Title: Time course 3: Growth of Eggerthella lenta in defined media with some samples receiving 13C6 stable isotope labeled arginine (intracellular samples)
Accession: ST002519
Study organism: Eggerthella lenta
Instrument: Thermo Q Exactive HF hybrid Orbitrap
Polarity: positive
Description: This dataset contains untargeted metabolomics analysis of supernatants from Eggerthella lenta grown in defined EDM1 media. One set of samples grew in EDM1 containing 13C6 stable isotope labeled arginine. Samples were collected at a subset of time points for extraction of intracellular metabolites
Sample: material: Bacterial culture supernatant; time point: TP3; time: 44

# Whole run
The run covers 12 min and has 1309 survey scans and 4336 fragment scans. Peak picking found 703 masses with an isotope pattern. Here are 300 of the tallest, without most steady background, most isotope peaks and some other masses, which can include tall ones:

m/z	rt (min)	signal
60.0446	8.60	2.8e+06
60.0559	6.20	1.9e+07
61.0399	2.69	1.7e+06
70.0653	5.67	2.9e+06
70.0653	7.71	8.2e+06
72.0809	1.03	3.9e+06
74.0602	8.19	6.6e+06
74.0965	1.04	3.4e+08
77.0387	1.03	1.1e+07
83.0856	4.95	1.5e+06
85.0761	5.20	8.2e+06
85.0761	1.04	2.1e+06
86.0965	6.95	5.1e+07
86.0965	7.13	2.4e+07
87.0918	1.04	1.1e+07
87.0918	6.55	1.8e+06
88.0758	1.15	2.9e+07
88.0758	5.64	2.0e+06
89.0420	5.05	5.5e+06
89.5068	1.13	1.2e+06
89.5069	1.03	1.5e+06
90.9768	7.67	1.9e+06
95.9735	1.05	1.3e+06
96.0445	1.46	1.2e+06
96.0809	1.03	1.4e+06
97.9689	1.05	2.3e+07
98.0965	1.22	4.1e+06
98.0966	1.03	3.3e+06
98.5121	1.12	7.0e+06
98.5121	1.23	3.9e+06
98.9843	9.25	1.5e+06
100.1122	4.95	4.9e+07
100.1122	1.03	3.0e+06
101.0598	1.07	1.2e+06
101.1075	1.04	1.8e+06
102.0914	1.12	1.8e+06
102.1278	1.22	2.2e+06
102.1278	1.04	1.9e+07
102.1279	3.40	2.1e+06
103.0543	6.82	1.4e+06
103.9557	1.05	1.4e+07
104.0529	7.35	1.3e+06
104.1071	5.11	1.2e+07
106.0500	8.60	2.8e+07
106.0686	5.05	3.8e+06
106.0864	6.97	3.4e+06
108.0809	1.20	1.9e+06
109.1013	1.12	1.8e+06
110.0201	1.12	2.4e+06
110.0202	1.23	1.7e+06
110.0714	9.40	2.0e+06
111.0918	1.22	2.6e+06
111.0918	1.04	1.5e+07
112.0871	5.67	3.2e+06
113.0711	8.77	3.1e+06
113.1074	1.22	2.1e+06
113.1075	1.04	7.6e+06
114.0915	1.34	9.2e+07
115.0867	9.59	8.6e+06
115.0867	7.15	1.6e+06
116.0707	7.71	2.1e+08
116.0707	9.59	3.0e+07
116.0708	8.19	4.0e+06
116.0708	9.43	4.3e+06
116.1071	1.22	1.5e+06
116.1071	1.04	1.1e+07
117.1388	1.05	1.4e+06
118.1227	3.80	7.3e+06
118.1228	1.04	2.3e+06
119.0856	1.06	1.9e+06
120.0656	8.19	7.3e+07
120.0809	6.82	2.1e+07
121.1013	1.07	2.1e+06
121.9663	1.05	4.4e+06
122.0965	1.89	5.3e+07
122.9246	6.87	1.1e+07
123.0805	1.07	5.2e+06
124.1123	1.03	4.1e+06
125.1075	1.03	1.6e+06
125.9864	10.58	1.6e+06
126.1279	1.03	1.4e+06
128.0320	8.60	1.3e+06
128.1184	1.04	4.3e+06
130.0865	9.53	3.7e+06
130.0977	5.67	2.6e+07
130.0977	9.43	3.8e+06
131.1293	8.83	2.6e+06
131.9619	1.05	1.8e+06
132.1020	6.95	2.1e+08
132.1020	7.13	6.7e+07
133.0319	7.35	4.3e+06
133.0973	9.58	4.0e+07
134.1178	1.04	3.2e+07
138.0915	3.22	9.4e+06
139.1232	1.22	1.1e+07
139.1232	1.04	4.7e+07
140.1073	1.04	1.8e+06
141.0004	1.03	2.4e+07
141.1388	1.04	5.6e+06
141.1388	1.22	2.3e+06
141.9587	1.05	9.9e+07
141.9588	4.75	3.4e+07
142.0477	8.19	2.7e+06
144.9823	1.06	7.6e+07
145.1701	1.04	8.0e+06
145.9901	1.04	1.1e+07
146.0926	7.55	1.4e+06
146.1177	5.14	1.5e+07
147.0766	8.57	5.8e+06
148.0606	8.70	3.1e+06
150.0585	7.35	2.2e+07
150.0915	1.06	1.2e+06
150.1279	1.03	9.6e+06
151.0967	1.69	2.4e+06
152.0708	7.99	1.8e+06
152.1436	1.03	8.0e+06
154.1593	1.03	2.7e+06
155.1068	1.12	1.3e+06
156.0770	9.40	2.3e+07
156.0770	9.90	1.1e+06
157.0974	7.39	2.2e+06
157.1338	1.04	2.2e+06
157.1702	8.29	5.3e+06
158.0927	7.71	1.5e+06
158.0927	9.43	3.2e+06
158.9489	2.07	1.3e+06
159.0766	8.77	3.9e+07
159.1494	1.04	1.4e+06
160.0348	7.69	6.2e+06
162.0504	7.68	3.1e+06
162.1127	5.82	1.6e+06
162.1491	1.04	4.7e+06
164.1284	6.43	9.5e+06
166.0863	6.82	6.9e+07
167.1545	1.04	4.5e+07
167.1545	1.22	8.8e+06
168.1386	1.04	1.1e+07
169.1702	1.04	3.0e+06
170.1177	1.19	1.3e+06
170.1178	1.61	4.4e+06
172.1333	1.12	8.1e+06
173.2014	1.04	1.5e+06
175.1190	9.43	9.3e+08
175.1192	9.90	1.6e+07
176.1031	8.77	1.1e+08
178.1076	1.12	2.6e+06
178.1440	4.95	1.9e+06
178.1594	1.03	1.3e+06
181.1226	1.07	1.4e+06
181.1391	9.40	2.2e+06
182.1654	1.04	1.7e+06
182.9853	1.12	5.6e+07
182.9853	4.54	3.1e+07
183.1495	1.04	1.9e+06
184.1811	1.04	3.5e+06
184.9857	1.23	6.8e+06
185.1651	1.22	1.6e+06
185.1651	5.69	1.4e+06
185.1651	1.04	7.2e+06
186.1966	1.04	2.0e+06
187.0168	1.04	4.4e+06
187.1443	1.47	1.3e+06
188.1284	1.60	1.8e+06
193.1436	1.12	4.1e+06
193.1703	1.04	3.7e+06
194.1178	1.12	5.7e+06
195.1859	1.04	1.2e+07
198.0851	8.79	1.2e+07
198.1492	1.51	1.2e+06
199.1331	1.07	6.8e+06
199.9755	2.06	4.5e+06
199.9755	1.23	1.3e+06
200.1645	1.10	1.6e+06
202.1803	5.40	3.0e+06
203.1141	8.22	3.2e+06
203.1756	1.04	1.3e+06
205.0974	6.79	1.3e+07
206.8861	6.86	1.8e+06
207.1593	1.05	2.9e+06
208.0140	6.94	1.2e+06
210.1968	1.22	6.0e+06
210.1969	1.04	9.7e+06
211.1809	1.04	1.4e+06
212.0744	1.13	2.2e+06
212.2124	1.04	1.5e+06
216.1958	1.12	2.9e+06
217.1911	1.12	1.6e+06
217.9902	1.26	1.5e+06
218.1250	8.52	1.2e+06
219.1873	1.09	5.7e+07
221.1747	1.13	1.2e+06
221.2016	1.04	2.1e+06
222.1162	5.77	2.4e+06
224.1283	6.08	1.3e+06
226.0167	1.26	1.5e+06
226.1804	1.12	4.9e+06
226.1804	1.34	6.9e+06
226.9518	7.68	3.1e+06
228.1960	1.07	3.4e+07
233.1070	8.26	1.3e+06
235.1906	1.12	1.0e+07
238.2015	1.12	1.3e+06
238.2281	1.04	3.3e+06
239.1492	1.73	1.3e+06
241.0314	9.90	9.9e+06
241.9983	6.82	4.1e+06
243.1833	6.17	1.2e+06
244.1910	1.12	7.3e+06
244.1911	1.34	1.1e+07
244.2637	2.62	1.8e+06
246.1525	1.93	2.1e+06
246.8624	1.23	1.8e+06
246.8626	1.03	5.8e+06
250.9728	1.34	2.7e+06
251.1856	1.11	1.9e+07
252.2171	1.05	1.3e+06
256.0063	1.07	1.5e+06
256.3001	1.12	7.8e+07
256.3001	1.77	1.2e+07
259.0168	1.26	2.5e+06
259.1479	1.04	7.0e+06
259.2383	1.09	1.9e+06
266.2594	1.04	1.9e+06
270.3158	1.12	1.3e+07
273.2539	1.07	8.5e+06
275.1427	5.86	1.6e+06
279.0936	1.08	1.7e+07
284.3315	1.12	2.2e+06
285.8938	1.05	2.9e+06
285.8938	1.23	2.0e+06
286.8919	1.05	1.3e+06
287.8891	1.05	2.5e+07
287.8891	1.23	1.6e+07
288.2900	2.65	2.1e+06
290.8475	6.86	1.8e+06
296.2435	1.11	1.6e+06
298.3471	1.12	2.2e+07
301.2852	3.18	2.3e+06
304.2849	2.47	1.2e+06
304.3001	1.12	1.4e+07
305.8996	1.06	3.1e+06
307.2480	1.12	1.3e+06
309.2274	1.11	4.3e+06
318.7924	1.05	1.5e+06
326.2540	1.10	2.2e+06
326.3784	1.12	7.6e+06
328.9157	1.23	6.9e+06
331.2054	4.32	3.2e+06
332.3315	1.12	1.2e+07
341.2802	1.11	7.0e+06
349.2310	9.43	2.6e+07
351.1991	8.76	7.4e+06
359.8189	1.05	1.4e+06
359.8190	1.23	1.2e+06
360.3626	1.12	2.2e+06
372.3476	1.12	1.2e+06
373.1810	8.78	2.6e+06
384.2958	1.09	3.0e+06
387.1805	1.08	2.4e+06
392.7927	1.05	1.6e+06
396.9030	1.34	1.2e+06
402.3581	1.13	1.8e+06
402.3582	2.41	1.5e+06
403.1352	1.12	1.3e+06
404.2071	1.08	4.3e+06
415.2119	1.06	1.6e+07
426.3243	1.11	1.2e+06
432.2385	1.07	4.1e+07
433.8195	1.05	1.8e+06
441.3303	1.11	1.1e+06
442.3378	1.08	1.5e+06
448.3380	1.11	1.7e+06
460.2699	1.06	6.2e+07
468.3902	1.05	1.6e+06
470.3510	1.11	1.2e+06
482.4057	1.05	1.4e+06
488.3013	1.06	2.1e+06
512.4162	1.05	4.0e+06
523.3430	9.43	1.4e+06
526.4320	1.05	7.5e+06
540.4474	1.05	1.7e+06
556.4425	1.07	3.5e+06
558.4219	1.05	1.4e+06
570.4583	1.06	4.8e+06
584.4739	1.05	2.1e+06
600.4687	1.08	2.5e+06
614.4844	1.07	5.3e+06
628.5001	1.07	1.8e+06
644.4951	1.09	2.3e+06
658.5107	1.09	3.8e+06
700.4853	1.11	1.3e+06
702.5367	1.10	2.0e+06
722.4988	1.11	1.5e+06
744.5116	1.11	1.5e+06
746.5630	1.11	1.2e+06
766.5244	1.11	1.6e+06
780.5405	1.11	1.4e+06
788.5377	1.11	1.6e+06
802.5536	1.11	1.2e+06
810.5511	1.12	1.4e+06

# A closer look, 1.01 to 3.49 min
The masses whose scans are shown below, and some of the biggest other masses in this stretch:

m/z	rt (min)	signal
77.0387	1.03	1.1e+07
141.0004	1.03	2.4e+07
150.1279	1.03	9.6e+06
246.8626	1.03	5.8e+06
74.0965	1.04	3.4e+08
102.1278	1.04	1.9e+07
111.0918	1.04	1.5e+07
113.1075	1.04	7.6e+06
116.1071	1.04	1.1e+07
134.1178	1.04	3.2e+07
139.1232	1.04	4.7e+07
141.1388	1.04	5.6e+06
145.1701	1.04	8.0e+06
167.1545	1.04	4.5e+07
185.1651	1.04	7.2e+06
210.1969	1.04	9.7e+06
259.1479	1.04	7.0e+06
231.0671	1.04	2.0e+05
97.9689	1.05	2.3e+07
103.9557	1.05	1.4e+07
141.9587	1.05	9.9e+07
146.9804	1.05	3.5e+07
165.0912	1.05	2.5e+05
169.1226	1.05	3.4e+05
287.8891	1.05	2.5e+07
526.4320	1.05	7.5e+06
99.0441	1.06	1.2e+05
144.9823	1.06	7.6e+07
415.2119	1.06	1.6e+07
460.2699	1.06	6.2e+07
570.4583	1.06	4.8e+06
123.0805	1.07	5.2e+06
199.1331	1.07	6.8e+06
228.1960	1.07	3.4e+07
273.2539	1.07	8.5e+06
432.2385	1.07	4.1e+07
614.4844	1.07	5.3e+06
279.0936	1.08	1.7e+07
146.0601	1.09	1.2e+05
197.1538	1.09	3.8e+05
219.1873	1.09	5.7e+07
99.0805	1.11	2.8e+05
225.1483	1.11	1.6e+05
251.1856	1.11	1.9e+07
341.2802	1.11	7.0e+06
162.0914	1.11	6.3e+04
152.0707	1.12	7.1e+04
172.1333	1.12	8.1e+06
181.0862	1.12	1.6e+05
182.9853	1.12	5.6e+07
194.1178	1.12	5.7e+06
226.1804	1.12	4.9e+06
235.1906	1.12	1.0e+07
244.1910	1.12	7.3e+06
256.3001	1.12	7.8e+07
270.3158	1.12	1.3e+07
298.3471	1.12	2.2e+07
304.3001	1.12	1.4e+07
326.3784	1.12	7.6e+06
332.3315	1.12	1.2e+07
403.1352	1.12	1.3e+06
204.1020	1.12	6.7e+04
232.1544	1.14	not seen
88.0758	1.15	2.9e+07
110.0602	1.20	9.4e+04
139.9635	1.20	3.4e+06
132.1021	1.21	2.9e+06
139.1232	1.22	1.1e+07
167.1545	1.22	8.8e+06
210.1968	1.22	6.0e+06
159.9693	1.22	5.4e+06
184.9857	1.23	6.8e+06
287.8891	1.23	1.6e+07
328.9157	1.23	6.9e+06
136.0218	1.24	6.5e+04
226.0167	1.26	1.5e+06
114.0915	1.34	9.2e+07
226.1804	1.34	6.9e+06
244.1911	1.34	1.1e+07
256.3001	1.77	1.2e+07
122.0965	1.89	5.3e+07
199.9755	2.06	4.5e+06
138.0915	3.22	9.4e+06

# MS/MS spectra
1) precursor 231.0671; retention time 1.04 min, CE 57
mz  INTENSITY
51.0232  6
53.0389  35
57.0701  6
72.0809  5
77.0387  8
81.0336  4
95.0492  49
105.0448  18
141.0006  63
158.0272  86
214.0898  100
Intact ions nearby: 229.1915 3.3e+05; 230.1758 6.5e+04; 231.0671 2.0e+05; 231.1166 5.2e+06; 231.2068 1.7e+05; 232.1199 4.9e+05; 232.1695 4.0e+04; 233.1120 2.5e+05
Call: Small ions: 105.0448 C6H5N2+, 95.0492 C6H7O+, 77.0387 C6H5+, 57.0701 C4H9+, 53.0389 C4H5+, 51.0232 C4H3+. The spectrum may be mixed.

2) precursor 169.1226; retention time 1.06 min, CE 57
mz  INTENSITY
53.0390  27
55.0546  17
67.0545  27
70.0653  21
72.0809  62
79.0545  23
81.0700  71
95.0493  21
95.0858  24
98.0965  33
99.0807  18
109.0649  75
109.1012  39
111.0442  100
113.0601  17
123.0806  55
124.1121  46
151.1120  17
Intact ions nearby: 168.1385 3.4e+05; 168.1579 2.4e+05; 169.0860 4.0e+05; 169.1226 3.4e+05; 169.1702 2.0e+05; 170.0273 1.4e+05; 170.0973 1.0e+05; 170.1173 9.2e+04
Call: Precursor loses C2H6O to 123.0806, C2H4O2 to 109.1012. Small ions: 151.1120 C10H15O+, 124.1121 C8H14N+, 123.0806 C8H11O+, 113.0601 C6H9O2+, 111.0442 C6H7O2+, 109.1012 C8H13+, 109.0649 C7H9O+, 99.0807 C6H11O+, 98.0965 C6H12N+, 95.0858 C7H11+, 95.0493 C6H7O+, 81.0700 C6H9+, 79.0545 C6H7+, 67.0545 C5H7+, 55.0546 C4H7+, 53.0390 C4H5+. The spectrum may be mixed.

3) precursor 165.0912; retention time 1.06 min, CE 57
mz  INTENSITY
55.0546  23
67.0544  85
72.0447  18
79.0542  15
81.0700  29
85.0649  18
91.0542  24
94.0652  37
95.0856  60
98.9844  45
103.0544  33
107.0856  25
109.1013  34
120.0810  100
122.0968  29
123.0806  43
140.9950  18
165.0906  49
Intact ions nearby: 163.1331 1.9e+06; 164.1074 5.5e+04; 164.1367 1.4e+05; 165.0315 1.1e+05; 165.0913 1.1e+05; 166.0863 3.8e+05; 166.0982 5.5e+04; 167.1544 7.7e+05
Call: Precursor loses C2H2O to 123.0806. Small ions: 123.0806 C8H11O+, 120.0810 C8H10N+, 109.1013 C8H13+, 107.0856 C8H11+, 103.0544 C8H7+, 95.0856 C7H11+, 94.0652 C6H8N+, 91.0542 C7H7+, 85.0649 C5H9O+, 81.0700 C6H9+, 79.0542 C6H7+, 67.0544 C5H7+, 55.0546 C4H7+. Possible markers: 120.0810 (phenylalanine immonium), 91.0542 (benzyl or tropylium). The spectrum may be mixed.

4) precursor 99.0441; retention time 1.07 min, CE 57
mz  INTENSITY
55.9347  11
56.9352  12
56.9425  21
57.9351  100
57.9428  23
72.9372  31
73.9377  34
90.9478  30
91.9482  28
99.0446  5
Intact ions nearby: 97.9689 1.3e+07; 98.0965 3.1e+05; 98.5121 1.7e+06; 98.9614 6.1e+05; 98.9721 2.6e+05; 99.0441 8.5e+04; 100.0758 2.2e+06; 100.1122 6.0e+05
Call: Likely inorganic or metal-containing ion. Estimated probability 0.80. The spectrum may be mixed.

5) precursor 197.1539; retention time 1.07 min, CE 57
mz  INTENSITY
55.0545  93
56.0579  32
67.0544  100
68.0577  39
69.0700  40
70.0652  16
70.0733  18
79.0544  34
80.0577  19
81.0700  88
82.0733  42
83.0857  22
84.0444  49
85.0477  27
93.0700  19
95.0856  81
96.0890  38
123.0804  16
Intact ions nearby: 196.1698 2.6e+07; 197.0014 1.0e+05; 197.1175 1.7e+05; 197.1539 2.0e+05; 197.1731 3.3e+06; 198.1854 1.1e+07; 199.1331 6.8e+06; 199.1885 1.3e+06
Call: Small ions: 123.0804 C8H11O+, 95.0856 C7H11+, 93.0700 C7H9+, 83.0857 C6H11+, 81.0700 C6H9+, 79.0544 C6H7+, 69.0700 C5H9+, 67.0544 C5H7+, 55.0545 C4H7+. The spectrum may be mixed.

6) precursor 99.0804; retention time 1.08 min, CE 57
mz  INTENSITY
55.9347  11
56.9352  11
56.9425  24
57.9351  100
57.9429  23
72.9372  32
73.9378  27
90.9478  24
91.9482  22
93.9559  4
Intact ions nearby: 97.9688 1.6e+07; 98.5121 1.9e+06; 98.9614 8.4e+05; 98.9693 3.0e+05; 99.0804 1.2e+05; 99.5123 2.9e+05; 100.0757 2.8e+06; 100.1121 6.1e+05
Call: Likely inorganic or metal-containing ion. Estimated probability 0.80. The spectrum may be mixed.

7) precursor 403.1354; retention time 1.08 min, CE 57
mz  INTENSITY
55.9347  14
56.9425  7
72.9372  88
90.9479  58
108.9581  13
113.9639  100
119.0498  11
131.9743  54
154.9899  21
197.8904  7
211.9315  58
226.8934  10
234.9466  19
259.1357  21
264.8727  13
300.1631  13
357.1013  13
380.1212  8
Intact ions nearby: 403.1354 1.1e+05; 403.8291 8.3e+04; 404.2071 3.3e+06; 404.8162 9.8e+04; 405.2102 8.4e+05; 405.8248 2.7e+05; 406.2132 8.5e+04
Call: Reads as iron adduct ion (FeC16H31N2O4S+). Estimated probability 0.71.

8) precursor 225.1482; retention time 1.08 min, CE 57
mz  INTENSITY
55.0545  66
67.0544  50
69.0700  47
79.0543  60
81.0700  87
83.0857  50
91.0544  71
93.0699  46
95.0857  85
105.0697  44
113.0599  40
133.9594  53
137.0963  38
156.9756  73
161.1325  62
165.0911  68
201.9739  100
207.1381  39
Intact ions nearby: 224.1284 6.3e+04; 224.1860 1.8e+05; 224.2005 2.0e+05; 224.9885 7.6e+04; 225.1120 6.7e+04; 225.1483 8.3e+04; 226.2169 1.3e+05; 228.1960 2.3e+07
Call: Best ion formula, uncertain: C13H21O3+. Estimated probability 0.81. The spectrum may be mixed.
Assigned peaks: m/z 55.0545 C4H7+ (loss of C9H14O3); m/z 67.0544 C5H7+ (loss of C8H14O3); m/z 69.0700 C5H9+ (loss of C8H12O3); m/z 79.0543 C6H7+ (loss of C7H14O3); m/z 81.0700 C6H9+ (loss of C7H12O3); m/z 83.0857 C6H11+ (loss of C7H10O3); m/z 91.0544 C7H7+ (loss of C6H14O3); m/z 93.0699 C7H9+ (loss of C6H12O3); m/z 95.0857 C7H11+ (loss of C6H10O3); m/z 105.0697 C8H9+ (loss of C5H12O3); m/z 113.0599 C6H9O2+ (loss of C7H12O); m/z 137.0963 C9H13O+ (loss of C4H8O2); m/z 161.1325 C12H17+ (loss of CH2O2 + H2O); m/z 165.0911 C10H13O2+ (loss of C3H8O); m/z 207.1381 C13H19O2+ (loss of H2O)

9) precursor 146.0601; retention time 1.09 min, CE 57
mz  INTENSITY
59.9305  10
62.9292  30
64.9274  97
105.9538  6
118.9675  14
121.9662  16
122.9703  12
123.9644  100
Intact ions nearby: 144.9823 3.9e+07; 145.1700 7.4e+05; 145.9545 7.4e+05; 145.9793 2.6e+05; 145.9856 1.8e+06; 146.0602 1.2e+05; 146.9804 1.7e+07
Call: Likely inorganic or metal-containing ion. Estimated probability 0.80. The spectrum may be mixed.

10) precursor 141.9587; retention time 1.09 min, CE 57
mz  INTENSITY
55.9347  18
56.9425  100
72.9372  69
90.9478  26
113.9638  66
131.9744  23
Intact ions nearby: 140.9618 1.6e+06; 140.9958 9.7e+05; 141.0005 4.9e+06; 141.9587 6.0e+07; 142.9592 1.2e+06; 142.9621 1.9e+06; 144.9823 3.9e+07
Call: Likely inorganic or metal-containing ion. Estimated probability 0.80.

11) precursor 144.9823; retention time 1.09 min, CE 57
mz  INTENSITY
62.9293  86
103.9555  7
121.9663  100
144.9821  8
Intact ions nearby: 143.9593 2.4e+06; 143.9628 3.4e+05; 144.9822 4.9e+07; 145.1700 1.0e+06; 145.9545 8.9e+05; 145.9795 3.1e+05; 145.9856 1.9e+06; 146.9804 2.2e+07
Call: Likely inorganic or metal-containing ion. Estimated probability 0.80.

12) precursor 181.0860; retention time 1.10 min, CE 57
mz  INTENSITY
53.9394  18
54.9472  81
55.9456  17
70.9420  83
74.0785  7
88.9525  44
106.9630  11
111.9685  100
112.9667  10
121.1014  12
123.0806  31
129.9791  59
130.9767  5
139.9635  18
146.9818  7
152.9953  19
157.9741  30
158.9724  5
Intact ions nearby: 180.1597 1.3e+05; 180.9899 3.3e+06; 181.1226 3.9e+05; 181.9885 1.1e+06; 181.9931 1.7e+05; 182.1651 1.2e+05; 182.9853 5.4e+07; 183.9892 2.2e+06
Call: Best ion formula, uncertain: C10H13O3+. This spectrum alone may not be enough to confirm it. Much of the strong signal is not assigned to this ion. The spectrum may be mixed.

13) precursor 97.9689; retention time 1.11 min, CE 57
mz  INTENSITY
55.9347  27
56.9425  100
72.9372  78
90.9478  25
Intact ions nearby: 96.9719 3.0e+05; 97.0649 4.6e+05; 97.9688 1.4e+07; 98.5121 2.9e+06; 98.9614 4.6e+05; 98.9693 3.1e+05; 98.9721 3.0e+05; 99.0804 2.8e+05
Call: Likely inorganic or metal-containing ion. Estimated probability 0.80.

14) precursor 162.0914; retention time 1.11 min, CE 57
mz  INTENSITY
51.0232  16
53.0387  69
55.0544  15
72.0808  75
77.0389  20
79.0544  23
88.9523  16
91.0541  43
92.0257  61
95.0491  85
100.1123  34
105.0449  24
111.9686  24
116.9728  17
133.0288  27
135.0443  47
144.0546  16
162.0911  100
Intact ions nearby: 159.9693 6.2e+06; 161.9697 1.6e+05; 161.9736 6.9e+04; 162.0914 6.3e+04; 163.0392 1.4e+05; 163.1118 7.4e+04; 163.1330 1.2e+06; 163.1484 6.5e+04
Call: Best ion formula, uncertain: C10H12NO+. Estimated probability 0.84. The spectrum may be mixed.
Assigned peaks: m/z 51.0232 C4H3+ (loss of C6H9NO); m/z 53.0387 C4H5+ (loss of C6H7NO); m/z 55.0544 C4H7+ (loss of C6H5NO); m/z 77.0389 C6H5+ (loss of C4H7NO); m/z 79.0544 C6H7+ (loss of C4H5NO); m/z 91.0541 C7H7+ (loss of C3H5NO); m/z 92.0257 C6H4O+•; m/z 95.0491 C6H7O+ (loss of C4H5N); m/z 162.0911 C10H12NO+ precursor

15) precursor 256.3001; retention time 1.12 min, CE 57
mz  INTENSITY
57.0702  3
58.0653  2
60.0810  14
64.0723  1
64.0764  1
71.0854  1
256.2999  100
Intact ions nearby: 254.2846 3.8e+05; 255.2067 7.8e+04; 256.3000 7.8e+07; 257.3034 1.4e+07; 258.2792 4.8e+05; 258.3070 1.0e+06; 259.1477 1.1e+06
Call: Likely Trimethyltetradecylammonium, CCCCCCCCCCCCCC[N+](C)(C)C or a close isomer (C17H38N, [M]+). Estimated probability 0.80. Class: Organonitrogen compounds.
Assigned peaks: m/z 57.0702 C4H9+ (loss of C13H29N); m/z 58.0653 C3H8N+ (loss of C14H30); m/z 60.0810 C3H10N+ (loss of C14H28); m/z 71.0854 C5H11+ (loss of C12H27N); m/z 256.2999 C17H38N+ precursor
Candidates for C17H38N [M]+, with the chance of each: Trimethyltetradecylammonium, CCCCCCCCCCCCCC[N+](C)(C)C 47%; not listed 53%

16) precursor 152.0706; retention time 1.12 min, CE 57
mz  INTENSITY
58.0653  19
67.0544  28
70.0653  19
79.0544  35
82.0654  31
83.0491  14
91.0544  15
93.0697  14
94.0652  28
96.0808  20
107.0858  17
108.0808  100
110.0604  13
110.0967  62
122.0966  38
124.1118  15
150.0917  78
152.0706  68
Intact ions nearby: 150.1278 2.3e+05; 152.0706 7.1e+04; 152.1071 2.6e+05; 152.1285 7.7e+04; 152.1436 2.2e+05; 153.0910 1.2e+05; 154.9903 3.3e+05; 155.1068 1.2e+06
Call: C8H10NO2+; most likely C8H9NO2 as [M+H]+. No structure assigned. Estimated probability 0.71. The spectrum may be mixed.
Assigned peaks: m/z 67.0544 C5H7+ (loss of C3H3NO2); m/z 70.0653 C4H8N+ (loss of C4H2O2); m/z 79.0544 C6H7+ (loss of C2H3NO2); m/z 82.0654 C5H8N+ (loss of C3H2O2); m/z 83.0491 C5H7O+ (loss of C3H3NO); m/z 91.0544 C7H7+ (loss of CH3NO2); m/z 93.0697 C7H9+ (loss of CHNO2); m/z 94.0652 C6H8N+ (loss of C2H2O2); m/z 96.0808 C6H10N+ (loss of C2O2); m/z 108.0808 C7H10N+ (loss of CO2); m/z 110.0604 C6H8NO+ (loss of C2H2O); m/z 152.0706 C8H10NO2+ precursor
Candidates for C8H9NO2 [M+H]+, with the chance of each: Acetaminophen, CC(=O)Nc1ccc(O)cc1 6%; 4-(Methylamino)benzoic acid, CNc1ccc(C(=O)O)cc1 4%; not listed 90%

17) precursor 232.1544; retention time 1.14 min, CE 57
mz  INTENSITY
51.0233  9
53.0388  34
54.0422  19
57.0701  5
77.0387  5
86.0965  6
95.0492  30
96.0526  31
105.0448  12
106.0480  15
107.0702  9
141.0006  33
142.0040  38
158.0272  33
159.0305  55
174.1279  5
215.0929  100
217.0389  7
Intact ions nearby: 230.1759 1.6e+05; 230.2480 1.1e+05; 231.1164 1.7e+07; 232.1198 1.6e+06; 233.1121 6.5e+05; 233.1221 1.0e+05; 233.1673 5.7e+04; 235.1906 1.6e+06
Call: Best ion formula, uncertain: C11H22NO4+. A better scan would help confirm this. Much of the strong signal is not assigned to this ion.

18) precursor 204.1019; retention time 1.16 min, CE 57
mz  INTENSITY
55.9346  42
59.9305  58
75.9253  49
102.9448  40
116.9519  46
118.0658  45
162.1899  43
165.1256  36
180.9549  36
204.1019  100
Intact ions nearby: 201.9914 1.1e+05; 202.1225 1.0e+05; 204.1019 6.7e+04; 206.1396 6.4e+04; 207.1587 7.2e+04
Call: Best ion formula, uncertain: C12H14NO2+. A better scan would help confirm this. Much of the strong signal is not assigned to this ion.

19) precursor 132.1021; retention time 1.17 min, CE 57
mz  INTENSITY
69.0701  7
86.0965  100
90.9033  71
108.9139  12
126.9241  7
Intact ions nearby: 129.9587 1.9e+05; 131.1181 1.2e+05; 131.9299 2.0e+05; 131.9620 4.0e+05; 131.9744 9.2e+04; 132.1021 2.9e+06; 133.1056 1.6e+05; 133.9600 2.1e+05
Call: [M+H]+ of C6H13NO2; a weak lead is Leucine, CC(C)CC(N)C(=O)O or something close to it. Estimated probability 0.55. Class: Carboxylic acids and derivatives.
Assigned peaks: m/z 69.0701 C5H9+ (loss of CH5NO2); m/z 86.0965 C5H12N+ (loss of CH2O2)

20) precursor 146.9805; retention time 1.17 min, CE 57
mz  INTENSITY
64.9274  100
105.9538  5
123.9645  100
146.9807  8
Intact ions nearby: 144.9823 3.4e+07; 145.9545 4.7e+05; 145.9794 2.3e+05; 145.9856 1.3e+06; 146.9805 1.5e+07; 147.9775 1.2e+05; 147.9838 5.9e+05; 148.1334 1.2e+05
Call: Likely inorganic or metal-containing ion. Estimated probability 0.80.

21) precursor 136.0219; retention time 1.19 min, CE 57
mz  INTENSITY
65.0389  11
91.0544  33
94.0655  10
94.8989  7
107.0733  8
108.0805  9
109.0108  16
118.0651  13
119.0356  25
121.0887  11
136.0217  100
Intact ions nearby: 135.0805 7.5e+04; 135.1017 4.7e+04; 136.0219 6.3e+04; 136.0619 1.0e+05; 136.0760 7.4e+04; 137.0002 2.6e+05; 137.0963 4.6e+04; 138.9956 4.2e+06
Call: Best ion formula, uncertain: C7H6NS+. The spectrum may be mixed.

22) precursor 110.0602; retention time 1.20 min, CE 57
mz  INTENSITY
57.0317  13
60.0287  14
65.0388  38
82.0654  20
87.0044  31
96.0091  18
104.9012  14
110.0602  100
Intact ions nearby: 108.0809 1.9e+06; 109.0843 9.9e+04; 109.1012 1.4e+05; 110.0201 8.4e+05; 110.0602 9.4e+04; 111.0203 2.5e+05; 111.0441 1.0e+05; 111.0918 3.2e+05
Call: C6H8NO+; most likely C6H7NO as [M+H]+. No structure assigned. The spectrum may be mixed.

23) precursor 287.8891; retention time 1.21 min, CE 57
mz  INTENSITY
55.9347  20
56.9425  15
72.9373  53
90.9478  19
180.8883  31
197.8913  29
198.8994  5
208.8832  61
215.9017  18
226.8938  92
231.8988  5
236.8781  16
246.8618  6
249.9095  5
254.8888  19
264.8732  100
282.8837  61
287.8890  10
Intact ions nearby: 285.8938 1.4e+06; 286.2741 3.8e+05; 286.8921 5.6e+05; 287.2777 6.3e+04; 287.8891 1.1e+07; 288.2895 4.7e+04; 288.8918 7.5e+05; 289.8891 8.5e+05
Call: Likely inorganic or metal-containing ion. Estimated probability 0.80.

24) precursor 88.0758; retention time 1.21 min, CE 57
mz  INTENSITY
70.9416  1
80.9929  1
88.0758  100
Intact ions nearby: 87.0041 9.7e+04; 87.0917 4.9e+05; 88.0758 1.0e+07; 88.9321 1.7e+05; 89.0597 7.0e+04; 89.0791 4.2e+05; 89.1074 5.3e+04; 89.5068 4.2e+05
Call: Ion formula C4H10NO+; adduct and structure open. A better scan would help confirm this.

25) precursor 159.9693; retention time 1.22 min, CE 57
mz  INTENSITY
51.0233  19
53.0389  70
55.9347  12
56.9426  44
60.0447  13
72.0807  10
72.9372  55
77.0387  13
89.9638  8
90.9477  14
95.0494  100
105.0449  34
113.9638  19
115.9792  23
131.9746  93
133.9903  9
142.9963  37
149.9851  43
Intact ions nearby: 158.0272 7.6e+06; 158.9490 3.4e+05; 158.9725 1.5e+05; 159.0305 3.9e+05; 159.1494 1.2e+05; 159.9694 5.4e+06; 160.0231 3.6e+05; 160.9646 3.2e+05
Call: Reads as iron adduct ion (FeC3H6NO3+). A better scan would help confirm this. Estimated probability 0.95.

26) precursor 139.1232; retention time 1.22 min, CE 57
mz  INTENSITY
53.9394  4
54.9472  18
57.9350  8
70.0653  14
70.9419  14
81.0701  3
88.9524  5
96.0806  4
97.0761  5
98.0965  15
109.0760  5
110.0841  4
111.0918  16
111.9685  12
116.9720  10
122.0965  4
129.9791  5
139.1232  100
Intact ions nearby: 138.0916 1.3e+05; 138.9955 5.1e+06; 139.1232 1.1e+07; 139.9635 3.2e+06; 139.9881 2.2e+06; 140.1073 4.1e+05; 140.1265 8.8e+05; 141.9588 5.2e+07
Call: Best ion formula, uncertain: C8H15N2+.

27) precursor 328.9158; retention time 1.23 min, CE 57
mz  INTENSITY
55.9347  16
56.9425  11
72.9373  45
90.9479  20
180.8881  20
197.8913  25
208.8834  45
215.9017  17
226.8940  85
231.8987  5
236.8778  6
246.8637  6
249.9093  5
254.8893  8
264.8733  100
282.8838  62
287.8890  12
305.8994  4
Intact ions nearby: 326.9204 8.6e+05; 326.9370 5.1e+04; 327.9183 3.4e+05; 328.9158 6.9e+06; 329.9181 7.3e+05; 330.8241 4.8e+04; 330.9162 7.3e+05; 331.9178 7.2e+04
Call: Likely inorganic or metal-containing ion. Estimated probability 0.80.

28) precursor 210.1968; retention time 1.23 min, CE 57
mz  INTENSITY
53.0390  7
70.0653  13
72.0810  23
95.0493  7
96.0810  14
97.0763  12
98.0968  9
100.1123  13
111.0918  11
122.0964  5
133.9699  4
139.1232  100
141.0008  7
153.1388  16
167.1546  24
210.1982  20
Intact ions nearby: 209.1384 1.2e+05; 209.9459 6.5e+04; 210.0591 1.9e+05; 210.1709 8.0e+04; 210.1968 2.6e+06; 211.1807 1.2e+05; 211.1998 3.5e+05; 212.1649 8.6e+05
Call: Best ion formula, uncertain: C12H24N3+. Estimated probability 0.69.
Assigned peaks: m/z 53.0390 C4H5+ (loss of C8H19N3); m/z 70.0653 C4H8N+ (loss of C8H16N2); m/z 72.0810 C4H10N+ (loss of C8H14N2); m/z 96.0810 C6H10N+ (loss of C6H14N2); m/z 97.0763 C5H9N2+ (loss of C7H15N); m/z 98.0968 C6H12N+ (loss of C6H12N2); m/z 100.1123 C6H14N+ (loss of C6H10N2); m/z 111.0918 C6H11N2+ (loss of C6H13N); m/z 122.0964 C8H12N+ (loss of C4H12N2); m/z 139.1232 C8H15N2+ (loss of C4H9N); m/z 153.1388 C9H17N2+ (loss of C3H7N); m/z 167.1546 C10H19N2+ (loss of C2H5N); m/z 210.1982 C12H24N3+ precursor

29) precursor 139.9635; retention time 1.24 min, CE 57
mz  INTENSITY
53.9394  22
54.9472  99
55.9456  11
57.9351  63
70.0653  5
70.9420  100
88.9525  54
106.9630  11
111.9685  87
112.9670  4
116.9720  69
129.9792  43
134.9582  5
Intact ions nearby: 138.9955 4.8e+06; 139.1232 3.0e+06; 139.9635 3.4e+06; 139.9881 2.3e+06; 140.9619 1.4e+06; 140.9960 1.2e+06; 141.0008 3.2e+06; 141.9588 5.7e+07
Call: Likely inorganic or metal-containing ion. Estimated probability 0.80.

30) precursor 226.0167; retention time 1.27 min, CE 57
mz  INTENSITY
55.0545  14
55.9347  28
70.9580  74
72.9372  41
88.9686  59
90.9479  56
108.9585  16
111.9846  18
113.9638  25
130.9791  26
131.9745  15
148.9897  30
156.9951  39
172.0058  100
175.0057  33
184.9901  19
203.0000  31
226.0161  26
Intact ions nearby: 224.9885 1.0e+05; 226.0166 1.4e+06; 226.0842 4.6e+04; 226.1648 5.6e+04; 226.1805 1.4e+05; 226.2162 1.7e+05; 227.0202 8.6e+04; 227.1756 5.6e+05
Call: Reads as iron adduct ion (FeC8H12NO3+). Estimated probability 0.85.

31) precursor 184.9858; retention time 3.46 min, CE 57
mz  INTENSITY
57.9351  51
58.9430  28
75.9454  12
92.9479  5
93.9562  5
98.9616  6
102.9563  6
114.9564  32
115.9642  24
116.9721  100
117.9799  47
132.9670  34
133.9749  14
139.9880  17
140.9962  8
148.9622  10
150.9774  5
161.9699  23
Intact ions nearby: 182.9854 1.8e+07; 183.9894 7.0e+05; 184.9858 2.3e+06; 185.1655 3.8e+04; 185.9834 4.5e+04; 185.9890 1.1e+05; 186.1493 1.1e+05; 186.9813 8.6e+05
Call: Likely inorganic or metal-containing ion. Estimated probability 0.80.

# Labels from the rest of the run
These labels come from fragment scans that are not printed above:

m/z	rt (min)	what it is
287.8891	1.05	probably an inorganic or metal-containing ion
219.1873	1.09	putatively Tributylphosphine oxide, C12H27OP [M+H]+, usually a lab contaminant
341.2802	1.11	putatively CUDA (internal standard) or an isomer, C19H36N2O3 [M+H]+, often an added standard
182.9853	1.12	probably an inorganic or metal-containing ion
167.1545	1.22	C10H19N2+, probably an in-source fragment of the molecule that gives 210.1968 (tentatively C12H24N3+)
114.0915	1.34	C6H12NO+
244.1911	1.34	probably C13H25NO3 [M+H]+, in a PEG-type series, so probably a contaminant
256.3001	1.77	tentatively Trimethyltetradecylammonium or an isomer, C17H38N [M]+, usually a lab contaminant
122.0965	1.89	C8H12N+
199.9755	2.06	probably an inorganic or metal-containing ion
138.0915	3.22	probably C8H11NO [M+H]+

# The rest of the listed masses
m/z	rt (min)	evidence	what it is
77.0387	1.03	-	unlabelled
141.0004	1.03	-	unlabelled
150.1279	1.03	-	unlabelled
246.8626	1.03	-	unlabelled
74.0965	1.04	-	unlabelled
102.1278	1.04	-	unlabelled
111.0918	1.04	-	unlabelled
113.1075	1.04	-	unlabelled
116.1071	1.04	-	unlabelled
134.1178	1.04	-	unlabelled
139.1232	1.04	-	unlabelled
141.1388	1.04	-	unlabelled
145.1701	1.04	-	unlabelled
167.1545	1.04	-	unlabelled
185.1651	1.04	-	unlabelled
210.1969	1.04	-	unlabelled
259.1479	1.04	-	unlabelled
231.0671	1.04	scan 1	unlabelled
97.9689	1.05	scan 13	probably an inorganic or metal-containing ion
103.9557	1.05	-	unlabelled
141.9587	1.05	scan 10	probably an inorganic or metal-containing ion
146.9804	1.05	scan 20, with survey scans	probably an isotope peak of 144.9823
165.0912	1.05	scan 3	unlabelled
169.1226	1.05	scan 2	unlabelled
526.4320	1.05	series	probably a PEG-type polymer or detergent, one of a series with steps of C2H4O
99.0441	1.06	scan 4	probably an inorganic or metal-containing ion
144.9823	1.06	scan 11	probably an inorganic or metal-containing ion
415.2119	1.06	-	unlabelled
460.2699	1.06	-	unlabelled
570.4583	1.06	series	probably a PEG-type polymer or detergent, one of a series with steps of C2H4O
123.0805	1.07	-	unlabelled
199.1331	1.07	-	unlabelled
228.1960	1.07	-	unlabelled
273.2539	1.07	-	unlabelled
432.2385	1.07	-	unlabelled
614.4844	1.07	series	probably a PEG-type polymer or detergent, one of a series with steps of C2H4O
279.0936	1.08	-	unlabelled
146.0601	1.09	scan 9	probably an inorganic or metal-containing ion
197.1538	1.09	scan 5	unlabelled
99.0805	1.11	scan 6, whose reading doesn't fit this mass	unlabelled
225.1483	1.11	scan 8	tentatively C13H21O3+ (the spectrum may be mixed), in a PEG-type series, so probably a contaminant
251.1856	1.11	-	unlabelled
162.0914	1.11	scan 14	tentatively C10H12NO+ (the spectrum may be mixed)
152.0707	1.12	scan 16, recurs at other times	probably C8H9NO2 [M+H]+ (the spectrum may be mixed) (perhaps background, or a peak's tail)
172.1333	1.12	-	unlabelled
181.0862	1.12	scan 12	tentatively C10H13O3+ (the spectrum may be mixed)
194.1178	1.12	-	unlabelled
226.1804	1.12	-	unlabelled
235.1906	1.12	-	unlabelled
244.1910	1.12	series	probably a PEG-type polymer or detergent, one of a series with steps of C2H4O
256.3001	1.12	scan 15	likely Trimethyltetradecylammonium or an isomer, C17H38N [M]+, usually a lab contaminant
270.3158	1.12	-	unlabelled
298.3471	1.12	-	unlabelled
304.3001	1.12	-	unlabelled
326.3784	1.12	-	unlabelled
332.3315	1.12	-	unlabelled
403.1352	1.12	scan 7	probably an iron adduct ion
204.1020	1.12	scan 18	tentatively C12H14NO2+ (the spectrum may be mixed)
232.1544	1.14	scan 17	tentatively C11H22NO4+ (the spectrum may be mixed) (not in the survey scan, so doubtful)
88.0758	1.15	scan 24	probably C4H10NO+
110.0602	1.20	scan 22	probably C6H7NO [M+H]+ (the spectrum may be mixed)
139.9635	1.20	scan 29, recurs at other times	probably an inorganic or metal-containing ion (perhaps background, or a peak's tail)
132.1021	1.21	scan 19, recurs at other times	tentatively Leucine or an isomer, C6H13NO2 [M+H]+ (perhaps background, or a peak's tail)
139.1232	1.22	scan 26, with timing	C8H15N2+, probably an in-source fragment of the molecule that gives 210.1968 (tentatively C12H24N3+)
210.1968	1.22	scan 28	tentatively C12H24N3+
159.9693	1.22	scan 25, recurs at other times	probably an iron adduct ion (perhaps background, or a peak's tail)
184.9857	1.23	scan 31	probably an inorganic or metal-containing ion
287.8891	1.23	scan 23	probably an inorganic or metal-containing ion
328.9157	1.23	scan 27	probably an inorganic or metal-containing ion
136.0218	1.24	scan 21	tentatively C7H6NS+ (the spectrum may be mixed)
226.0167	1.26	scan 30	probably an iron adduct ion
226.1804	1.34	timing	probably [M+H-H2O]+ of the molecule that gives 244.1911 (C13H25NO3), in a PEG-type series, so probably a contaminant

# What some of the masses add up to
- At 1.34 min, 2 masses probably come from one molecule, C13H25NO3, in a PEG-type series, so probably a contaminant: 244.1911 [M+H]+ and 226.1804 [M+H-H2O]+.